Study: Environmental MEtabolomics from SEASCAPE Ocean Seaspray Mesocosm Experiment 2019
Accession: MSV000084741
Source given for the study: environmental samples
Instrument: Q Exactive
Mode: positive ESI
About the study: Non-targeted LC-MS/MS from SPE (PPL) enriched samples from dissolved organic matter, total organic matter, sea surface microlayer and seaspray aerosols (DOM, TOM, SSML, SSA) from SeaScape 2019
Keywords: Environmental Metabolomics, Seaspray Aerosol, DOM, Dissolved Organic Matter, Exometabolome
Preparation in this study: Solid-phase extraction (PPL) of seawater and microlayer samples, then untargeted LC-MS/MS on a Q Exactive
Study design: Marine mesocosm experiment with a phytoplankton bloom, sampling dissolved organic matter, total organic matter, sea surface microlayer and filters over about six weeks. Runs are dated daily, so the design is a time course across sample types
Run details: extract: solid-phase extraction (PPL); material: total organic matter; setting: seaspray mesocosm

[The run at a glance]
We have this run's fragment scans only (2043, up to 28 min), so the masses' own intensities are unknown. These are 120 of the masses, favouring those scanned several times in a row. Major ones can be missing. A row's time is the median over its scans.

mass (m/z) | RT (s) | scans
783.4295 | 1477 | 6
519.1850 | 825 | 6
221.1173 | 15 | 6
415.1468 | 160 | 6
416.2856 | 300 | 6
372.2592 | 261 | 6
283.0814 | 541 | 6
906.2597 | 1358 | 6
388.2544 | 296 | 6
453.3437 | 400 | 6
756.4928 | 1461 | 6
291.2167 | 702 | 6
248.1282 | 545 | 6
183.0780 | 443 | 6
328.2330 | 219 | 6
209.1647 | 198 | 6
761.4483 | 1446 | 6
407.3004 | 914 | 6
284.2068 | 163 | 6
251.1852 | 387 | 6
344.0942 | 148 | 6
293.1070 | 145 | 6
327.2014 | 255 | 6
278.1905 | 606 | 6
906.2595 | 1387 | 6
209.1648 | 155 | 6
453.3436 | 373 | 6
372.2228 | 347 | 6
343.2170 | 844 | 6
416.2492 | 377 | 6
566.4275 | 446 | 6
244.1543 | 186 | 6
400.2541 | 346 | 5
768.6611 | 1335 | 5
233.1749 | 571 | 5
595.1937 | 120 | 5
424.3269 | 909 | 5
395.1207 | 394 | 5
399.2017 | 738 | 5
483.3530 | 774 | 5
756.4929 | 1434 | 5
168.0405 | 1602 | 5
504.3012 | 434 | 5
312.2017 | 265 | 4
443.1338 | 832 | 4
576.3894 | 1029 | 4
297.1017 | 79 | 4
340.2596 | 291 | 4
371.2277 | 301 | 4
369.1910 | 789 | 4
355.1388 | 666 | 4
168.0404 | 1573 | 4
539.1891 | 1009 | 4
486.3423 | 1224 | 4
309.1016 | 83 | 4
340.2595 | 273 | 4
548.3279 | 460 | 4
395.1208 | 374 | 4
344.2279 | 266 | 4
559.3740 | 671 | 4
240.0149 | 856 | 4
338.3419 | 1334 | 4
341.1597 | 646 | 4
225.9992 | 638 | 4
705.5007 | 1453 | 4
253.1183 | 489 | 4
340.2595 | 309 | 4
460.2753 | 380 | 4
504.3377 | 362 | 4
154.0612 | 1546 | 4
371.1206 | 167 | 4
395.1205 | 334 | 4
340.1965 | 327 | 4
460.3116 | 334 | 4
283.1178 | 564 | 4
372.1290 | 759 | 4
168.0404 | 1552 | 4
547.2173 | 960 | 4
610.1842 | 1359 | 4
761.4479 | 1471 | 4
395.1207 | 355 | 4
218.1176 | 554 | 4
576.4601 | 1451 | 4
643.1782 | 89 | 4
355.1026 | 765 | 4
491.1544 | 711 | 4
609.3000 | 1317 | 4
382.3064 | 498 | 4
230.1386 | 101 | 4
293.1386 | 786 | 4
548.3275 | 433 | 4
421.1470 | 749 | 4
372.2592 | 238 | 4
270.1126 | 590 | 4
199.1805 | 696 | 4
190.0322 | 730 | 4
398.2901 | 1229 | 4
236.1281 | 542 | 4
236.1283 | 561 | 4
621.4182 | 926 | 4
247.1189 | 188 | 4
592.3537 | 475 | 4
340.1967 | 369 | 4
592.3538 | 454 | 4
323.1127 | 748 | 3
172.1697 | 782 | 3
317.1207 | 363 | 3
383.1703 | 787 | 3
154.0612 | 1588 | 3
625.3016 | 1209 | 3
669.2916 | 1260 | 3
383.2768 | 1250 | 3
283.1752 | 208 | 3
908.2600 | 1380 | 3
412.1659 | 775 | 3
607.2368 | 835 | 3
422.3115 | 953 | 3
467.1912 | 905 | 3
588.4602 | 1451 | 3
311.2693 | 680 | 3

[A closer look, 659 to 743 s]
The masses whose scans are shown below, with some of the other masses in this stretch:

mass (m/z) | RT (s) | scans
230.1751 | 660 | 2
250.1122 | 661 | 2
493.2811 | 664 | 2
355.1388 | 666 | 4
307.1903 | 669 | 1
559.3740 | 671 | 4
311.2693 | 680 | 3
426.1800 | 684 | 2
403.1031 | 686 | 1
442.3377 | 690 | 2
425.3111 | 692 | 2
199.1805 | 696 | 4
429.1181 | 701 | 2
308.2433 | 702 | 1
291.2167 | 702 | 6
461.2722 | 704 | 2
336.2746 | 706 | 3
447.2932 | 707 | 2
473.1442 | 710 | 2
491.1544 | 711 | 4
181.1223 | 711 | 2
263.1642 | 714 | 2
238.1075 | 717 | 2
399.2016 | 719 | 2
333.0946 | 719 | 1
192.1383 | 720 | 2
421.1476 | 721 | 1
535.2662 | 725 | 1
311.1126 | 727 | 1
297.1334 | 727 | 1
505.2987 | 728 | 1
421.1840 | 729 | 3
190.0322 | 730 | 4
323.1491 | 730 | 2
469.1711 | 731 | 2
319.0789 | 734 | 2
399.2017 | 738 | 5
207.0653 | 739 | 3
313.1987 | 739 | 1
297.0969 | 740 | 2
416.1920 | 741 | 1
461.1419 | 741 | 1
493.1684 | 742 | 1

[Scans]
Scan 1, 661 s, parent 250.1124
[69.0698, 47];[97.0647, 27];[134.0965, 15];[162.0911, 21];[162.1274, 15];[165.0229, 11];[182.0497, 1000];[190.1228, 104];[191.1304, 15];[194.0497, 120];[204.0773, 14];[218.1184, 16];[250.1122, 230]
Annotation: Likely N-(3-methylbut-2-enyl)-2-methylsulfanyl-7H-purin-6-amine, CSc1nc(NCC=C(C)C)c2[nH]cnc2n1 (C11H15N5S, [M+H]+).
Annotated peaks: 250.1122 precursor; 194.0497 C7H8N5S+ (piece *CNc1nc(SC)nc2nc[nH]c12); 182.0497 C6H8N5S+ (piece *Nc1nc(SC)nc2nc[nH]c12); 69.0698 C5H9+ (piece *CC=C(C)C)
Ranked candidates for C11H15N5S [M+H]+: N-(3-methylbut-2-enyl)-2-methylsulfanyl-7H-purin-6-amine, CSc1nc(NCC=C(C)C)c2[nH]cnc2n1 0.76; not listed 0.24

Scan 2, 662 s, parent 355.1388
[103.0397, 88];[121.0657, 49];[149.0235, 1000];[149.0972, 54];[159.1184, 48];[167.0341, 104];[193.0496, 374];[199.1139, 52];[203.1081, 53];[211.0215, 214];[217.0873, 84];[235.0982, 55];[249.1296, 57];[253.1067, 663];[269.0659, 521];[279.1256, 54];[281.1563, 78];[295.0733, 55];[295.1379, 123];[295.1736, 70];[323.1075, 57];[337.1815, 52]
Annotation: C17H23O8+; most likely C17H22O8 as [M+H]+. No structure assigned.
Annotated peaks: 269.0659 C12H13O7+ (loss of C5H10O); 253.1067 C13H17O5+; 193.0496 C10H9O4+; 167.0341 C8H7O4+; 149.0235 C8H5O3+; 121.0657 C8H9O+; 103.0397 C4H7O3+

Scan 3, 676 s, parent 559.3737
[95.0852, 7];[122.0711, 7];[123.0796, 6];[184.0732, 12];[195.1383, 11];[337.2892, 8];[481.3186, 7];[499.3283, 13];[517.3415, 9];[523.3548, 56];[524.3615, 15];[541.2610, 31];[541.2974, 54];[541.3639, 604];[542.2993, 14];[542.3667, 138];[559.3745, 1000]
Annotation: Ion formula probably C32H51N2O6+.
Annotated peaks: 559.3745 precursor; 541.3639 C32H49N2O5+ (loss of H2O)
Ranked candidates for C32H50N2O6 [M+H]+: CC1CC(C)CC(C)C(O)C(C#N)=CC=CCC(C2CCCC2C(=O)N2CCOCC2)OC(=O)CC(O)C(C)C1 0.12; CC1(C)CC(C(CC(=O)O)NC(=O)CON=C2C=C3CCC4C(CCC5(C)C4CCC5(C)O)C3(C)CC2)CCO1 0.04; not listed 0.84

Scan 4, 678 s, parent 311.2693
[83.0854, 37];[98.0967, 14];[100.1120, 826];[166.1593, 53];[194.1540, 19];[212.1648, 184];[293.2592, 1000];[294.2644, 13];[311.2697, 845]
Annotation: [M+H]+ of C18H34N2O2; best candidate, uncertain: 1,8-diazacycloicosane-9,20-dione, O=C1CCCCCCCCCCC(=O)NCCCCCCN1.
Annotated peaks: 311.2697 precursor; 293.2592 C18H33N2O+ (loss of H2O); 212.1648 C12H22NO2+ (loss of C6H13N); 166.1593 C11H20N+; 100.1120 C6H14N+
Ranked candidates for C18H34N2O2 [M+H]+: 1,8-diazacycloicosane-9,20-dione, O=C1CCCCCCCCCCC(=O)NCCCCCCN1 0.52; not listed 0.48

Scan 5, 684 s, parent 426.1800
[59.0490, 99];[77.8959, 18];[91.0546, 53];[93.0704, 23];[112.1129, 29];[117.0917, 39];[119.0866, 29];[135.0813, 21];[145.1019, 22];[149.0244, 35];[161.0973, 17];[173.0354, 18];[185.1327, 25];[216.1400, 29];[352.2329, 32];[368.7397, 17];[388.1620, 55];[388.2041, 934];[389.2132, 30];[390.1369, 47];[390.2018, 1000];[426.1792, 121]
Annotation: By mass alone: 91.0546 C7H7+, 59.0490 C3H7O+. Formula: undetermined. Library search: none.

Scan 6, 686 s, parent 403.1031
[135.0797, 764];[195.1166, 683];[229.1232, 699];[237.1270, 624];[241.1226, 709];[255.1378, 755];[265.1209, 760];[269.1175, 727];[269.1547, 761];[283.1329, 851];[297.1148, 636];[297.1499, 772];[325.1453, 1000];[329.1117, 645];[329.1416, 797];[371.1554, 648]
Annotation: Ion formula probably C20H19O9+. This scan alone may not settle the call.

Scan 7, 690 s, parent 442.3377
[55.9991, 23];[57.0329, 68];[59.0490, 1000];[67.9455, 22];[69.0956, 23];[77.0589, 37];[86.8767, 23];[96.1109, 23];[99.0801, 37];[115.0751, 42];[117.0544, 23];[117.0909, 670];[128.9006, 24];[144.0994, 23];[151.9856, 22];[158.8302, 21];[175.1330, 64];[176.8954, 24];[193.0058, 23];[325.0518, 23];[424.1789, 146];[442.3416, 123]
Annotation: Likely PPG (7), CC(O)COC(C)COC(C)COC(C)COC(C)COC(C)COC(C)CO (C21H44O8, [M+NH4]+).
Annotated peaks: 442.3416 precursor; 175.1330 C9H19O3+; 117.0909 C6H13O2+; 115.0751 C6H11O2+; 59.0490 C3H7O+; 57.0329 C3H5O+
Ranked candidates for C21H44O8 [M+NH4]+: PPG (7), CC(O)COC(C)COC(C)COC(C)COC(C)COC(C)COC(C)CO 0.83; CC(O)COCC(C)OCC(C)OCC(C)OCC(C)OCC(C)OCC(C)O 0.03; not listed 0.14

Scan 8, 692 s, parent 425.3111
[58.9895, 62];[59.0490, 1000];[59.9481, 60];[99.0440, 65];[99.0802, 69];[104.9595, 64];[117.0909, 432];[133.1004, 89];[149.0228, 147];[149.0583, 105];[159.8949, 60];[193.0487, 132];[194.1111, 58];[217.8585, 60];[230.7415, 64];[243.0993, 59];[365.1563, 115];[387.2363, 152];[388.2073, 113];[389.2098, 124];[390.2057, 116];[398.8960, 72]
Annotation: Comes out with scan 7, and together they fit one molecule, C21H44O8, as [M+NH4]+ there and [M+H]+ here. Likely PPG (7), CC(O)COC(C)COC(C)COC(C)COC(C)COC(C)COC(C)CO (C21H44O8, [M+H]+).
Annotated peaks: 133.1004 C10H13+; 117.0909 C6H13O2+; 99.0802 C6H11O+; 99.0440 C5H7O2+; 59.0490 C3H7O+
Ranked candidates for C21H44O8 [M+H]+: PPG (7), CC(O)COC(C)COC(C)COC(C)COC(C)COC(C)COC(C)CO 0.83; not listed 0.17

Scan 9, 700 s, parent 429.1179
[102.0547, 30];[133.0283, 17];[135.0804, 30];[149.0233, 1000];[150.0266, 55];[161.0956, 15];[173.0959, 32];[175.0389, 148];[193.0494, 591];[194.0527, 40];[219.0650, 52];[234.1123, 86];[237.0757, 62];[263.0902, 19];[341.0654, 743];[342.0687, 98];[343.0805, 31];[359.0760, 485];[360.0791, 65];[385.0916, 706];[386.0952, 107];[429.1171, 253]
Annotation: C22H21O9+; most likely C22H20O9 as [M+H]+. No structure assigned.
Annotated peaks: 429.1171 precursor; 385.0916 C20H17O8+ (loss of C2H4O); 359.0760 C18H15O8+ (loss of C4H6O); 341.0654 C18H13O7+ (loss of C4H8O2); 237.0757 C12H13O5+; 219.0650 C12H11O4+; 193.0494 C10H9O4+; 175.0389 C10H7O3+; 149.0233 C8H5O3+
Ranked candidates for C22H20O9 [M+H]+: O=C1OCCOCCOC(=O)c2cccc(c2)C(=O)OCCOC(=O)c2cccc1c2 0.27; O=C1OCCOCCOC(=O)c2ccc(cc2)C(=O)OCCOC(=O)c2ccc1cc2 0.27; not listed 0.46

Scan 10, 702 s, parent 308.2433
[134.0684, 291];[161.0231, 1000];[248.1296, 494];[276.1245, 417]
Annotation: Ion formula probably C15H34NO5+. Another ion of the same compound would help confirm this.

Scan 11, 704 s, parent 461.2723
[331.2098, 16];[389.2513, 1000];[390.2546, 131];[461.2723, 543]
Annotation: C21H42NaO9+; most likely C21H42O9 as [M+Na]+. No structure assigned.
Annotated peaks: 461.2723 precursor; 389.2513 C18H38NaO7+ (loss of C3H4O2)
Ranked candidates for C21H42O9 [M+Na]+: CC(O)COC(C)COC(C)COC(C)COC(C)COC(C)COCCC(=O)O 0.24; CC(O)COC(C)COC(C)COC(C)COC(C)COC(C)COC(C)C(=O)O (in silico) 0.11; not listed 0.65

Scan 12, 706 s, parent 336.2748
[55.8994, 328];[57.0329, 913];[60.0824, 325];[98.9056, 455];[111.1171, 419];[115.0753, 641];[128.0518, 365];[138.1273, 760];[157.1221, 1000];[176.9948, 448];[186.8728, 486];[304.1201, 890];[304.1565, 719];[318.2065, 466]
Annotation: Composition C17H38NO5+; not identified further. This scan alone may not settle the call.

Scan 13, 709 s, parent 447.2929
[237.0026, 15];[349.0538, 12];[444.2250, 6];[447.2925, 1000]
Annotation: Composition C21H44NaO8+; not identified further. Another ion of the same compound would help confirm this.

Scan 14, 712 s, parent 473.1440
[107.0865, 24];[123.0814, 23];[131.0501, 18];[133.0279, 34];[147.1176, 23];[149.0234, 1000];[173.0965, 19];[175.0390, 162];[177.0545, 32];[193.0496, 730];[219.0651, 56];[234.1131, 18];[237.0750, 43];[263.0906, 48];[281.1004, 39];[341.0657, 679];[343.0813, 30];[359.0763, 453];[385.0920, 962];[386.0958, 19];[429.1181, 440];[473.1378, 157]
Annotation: Tentatively O=C1OCCOCCOC(=O)c2cccc(c2)C(=O)OCCOCCOC(=O)c2cccc1c2 or a related isomer (C24H24O10, [M+H]+). Likely class: Carboxylic acids and derivatives.
Annotated peaks: 429.1181 C22H21O9+ (loss of C2H4O); 385.0920 C20H17O8+ (loss of C4H8O2); 359.0763 C18H15O8+; 341.0657 C18H13O7+; 263.0906 C14H15O5+; 237.0750 C12H13O5+; 219.0651 C12H11O4+; 193.0496 C10H9O4+; 175.0390 C10H7O3+; 149.0234 C8H5O3+

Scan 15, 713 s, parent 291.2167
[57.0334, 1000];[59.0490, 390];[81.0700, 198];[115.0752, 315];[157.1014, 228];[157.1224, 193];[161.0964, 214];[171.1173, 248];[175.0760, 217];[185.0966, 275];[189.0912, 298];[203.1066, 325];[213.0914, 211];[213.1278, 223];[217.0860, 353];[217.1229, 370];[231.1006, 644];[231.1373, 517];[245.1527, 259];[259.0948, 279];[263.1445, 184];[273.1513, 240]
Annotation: C15H31O5+; most likely C15H30O5 as [M+H]+. No structure assigned.

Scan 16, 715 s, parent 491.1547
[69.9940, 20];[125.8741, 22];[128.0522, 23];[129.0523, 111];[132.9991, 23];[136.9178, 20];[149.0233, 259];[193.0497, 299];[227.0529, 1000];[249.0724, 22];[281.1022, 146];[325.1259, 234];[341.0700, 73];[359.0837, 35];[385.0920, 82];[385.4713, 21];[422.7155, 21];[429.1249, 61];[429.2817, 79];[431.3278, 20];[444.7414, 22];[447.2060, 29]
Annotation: Composition C24H27O11+; not identified further. This scan alone may not settle the call.

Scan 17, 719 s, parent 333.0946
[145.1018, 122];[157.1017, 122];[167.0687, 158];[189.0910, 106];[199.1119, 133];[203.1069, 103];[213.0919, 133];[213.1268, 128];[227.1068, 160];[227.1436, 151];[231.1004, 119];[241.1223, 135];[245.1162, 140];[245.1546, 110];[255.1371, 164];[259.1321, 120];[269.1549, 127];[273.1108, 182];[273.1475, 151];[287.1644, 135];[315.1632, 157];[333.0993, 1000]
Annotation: Probably not a sample metabolite as such: calcium adduct ion, CaC15H21N2O2S+.

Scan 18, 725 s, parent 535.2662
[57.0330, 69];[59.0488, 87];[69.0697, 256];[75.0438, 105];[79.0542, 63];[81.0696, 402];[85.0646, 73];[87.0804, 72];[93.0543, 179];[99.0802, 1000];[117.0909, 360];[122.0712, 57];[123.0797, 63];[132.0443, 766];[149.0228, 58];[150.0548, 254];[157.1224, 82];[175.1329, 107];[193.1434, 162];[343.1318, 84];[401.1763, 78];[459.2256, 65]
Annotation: C27H39N2O9+; most likely C27H38N2O9 as [M+H]+. No structure assigned.
Annotated peaks: 193.1434 C9H21O4+; 175.1329 C9H19O3+; 157.1224 C9H17O2+; 150.0548 C8H8NO2+; 149.0228 C8H5O3+; 132.0443 C8H6NO+; 123.0797 C8H11O+; 117.0909 C6H13O2+; 99.0802 C6H11O+; 93.0543 C3H9O3+; 87.0804 C5H11O+; 85.0646 C5H9O+; 81.0696 C6H9+; 79.0542 C6H7+; 75.0438 C3H7O2+; 69.0697 C5H9+; 59.0488 C3H7O+; 57.0330 C3H5O+

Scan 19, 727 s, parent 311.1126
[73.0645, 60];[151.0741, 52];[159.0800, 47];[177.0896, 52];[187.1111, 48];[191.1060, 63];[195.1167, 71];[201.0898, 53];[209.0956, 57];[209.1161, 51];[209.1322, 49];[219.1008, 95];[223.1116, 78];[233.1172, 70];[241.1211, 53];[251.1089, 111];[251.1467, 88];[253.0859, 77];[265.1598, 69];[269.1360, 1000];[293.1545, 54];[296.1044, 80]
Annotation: Ion formula probably C15H19O7+. The call may need more than this one scan.

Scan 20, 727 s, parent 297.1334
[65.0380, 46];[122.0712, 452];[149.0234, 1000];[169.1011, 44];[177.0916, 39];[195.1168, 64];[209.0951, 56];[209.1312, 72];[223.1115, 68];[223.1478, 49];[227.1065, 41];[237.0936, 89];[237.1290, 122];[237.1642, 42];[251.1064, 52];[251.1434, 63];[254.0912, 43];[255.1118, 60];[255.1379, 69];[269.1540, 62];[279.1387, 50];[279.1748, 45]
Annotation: C15H21O6+; most likely C15H20O6 as [M+H]+. No structure assigned. This scan alone may not settle the call.
Annotated peaks: 169.1011 C13H13+; 149.0234 C8H5O3+; 65.0380 C5H5+

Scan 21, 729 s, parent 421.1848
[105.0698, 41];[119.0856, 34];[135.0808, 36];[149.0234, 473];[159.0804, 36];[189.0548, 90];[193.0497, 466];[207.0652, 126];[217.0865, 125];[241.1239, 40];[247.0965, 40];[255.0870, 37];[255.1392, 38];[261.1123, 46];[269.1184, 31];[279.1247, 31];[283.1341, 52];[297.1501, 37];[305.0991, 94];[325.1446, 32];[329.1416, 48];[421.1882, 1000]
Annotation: By mass alone: 135.0808 C9H11O+, 119.0856 C9H11+, 105.0698 C8H9+. Formula: undetermined. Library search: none.

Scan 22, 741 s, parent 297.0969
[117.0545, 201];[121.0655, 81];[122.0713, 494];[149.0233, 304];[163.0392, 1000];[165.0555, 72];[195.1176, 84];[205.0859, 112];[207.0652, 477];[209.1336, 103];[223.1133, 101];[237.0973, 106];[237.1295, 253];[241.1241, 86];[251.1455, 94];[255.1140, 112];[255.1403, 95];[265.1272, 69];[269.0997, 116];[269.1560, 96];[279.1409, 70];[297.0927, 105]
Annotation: C14H17O7+; most likely C14H16O7 as [M+H]+. No structure assigned.
Annotated peaks: 207.0652 C11H11O4+ (loss of C3H6O3); 205.0859 C12H13O3+ (loss of C2H4O4); 165.0555 C9H9O3+; 163.0392 C9H7O3+; 149.0233 C8H5O3+; 121.0655 C8H9O+; 117.0545 C5H9O3+

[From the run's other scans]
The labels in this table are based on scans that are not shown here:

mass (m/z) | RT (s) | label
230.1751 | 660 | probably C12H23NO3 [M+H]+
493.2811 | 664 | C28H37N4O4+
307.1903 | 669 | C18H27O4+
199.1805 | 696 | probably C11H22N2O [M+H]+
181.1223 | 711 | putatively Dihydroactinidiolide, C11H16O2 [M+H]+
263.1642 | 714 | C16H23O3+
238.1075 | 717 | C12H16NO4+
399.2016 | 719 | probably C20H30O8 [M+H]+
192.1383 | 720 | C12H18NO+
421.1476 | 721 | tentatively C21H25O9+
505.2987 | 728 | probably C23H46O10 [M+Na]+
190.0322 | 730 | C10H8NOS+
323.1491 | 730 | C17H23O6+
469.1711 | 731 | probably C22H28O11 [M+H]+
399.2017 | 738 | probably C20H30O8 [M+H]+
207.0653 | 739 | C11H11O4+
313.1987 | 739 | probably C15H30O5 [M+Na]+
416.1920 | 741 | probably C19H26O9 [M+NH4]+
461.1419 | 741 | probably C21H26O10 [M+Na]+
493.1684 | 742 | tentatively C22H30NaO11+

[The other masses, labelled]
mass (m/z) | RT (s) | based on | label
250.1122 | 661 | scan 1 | likely N-(3-methylbut-2-enyl)-2-methylsulfanyl-7H-purin-6-amine, C11H15N5S [M+H]+
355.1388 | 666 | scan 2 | probably C17H22O8 [M+H]+
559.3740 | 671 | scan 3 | tentatively C32H51N2O6+
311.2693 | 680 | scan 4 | tentatively 1,8-diazacycloicosane-9,20-dione, C18H34N2O2 [M+H]+, usually a lab contaminant
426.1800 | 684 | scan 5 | unlabelled
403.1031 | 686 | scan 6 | tentatively C20H19O9+
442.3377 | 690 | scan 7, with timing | probably [M+NH4]+ of the molecule that gives 425.3111 (likely PPG (7)), usually a lab contaminant
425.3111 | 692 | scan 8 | likely PPG (7), C21H44O8 [M+H]+, usually a lab contaminant
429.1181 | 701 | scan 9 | probably C22H20O9 [M+H]+
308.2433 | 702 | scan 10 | tentatively C15H34NO5+
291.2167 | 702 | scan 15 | probably C15H30O5 [M+H]+
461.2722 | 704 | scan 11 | probably C21H42O9 [M+Na]+
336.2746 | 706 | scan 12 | probably C17H38NO5+
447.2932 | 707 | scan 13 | probably C21H44NaO8+
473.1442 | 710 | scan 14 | tentatively O=C1OCCOCCOC(=O)c2cccc(c2)C(=O)OCCOCCOC(=O)c2cccc1c2 or an isomer, C24H24O10 [M+H]+, usually a lab contaminant
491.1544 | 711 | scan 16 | probably C24H27O11+
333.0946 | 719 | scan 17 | probably a calcium adduct ion
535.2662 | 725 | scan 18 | probably C27H38N2O9 [M+H]+
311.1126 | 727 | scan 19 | tentatively C15H19O7+
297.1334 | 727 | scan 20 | probably C15H20O6 [M+H]+
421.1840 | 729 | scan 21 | unlabelled
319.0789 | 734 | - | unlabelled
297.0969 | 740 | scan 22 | probably C14H16O7 [M+H]+

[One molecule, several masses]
- At 692 s, 2 masses probably come from one molecule, likely PPG (7) (C21H44O8), usually a lab contaminant: 425.3111 [M+H]+ and 442.3377 [M+NH4]+.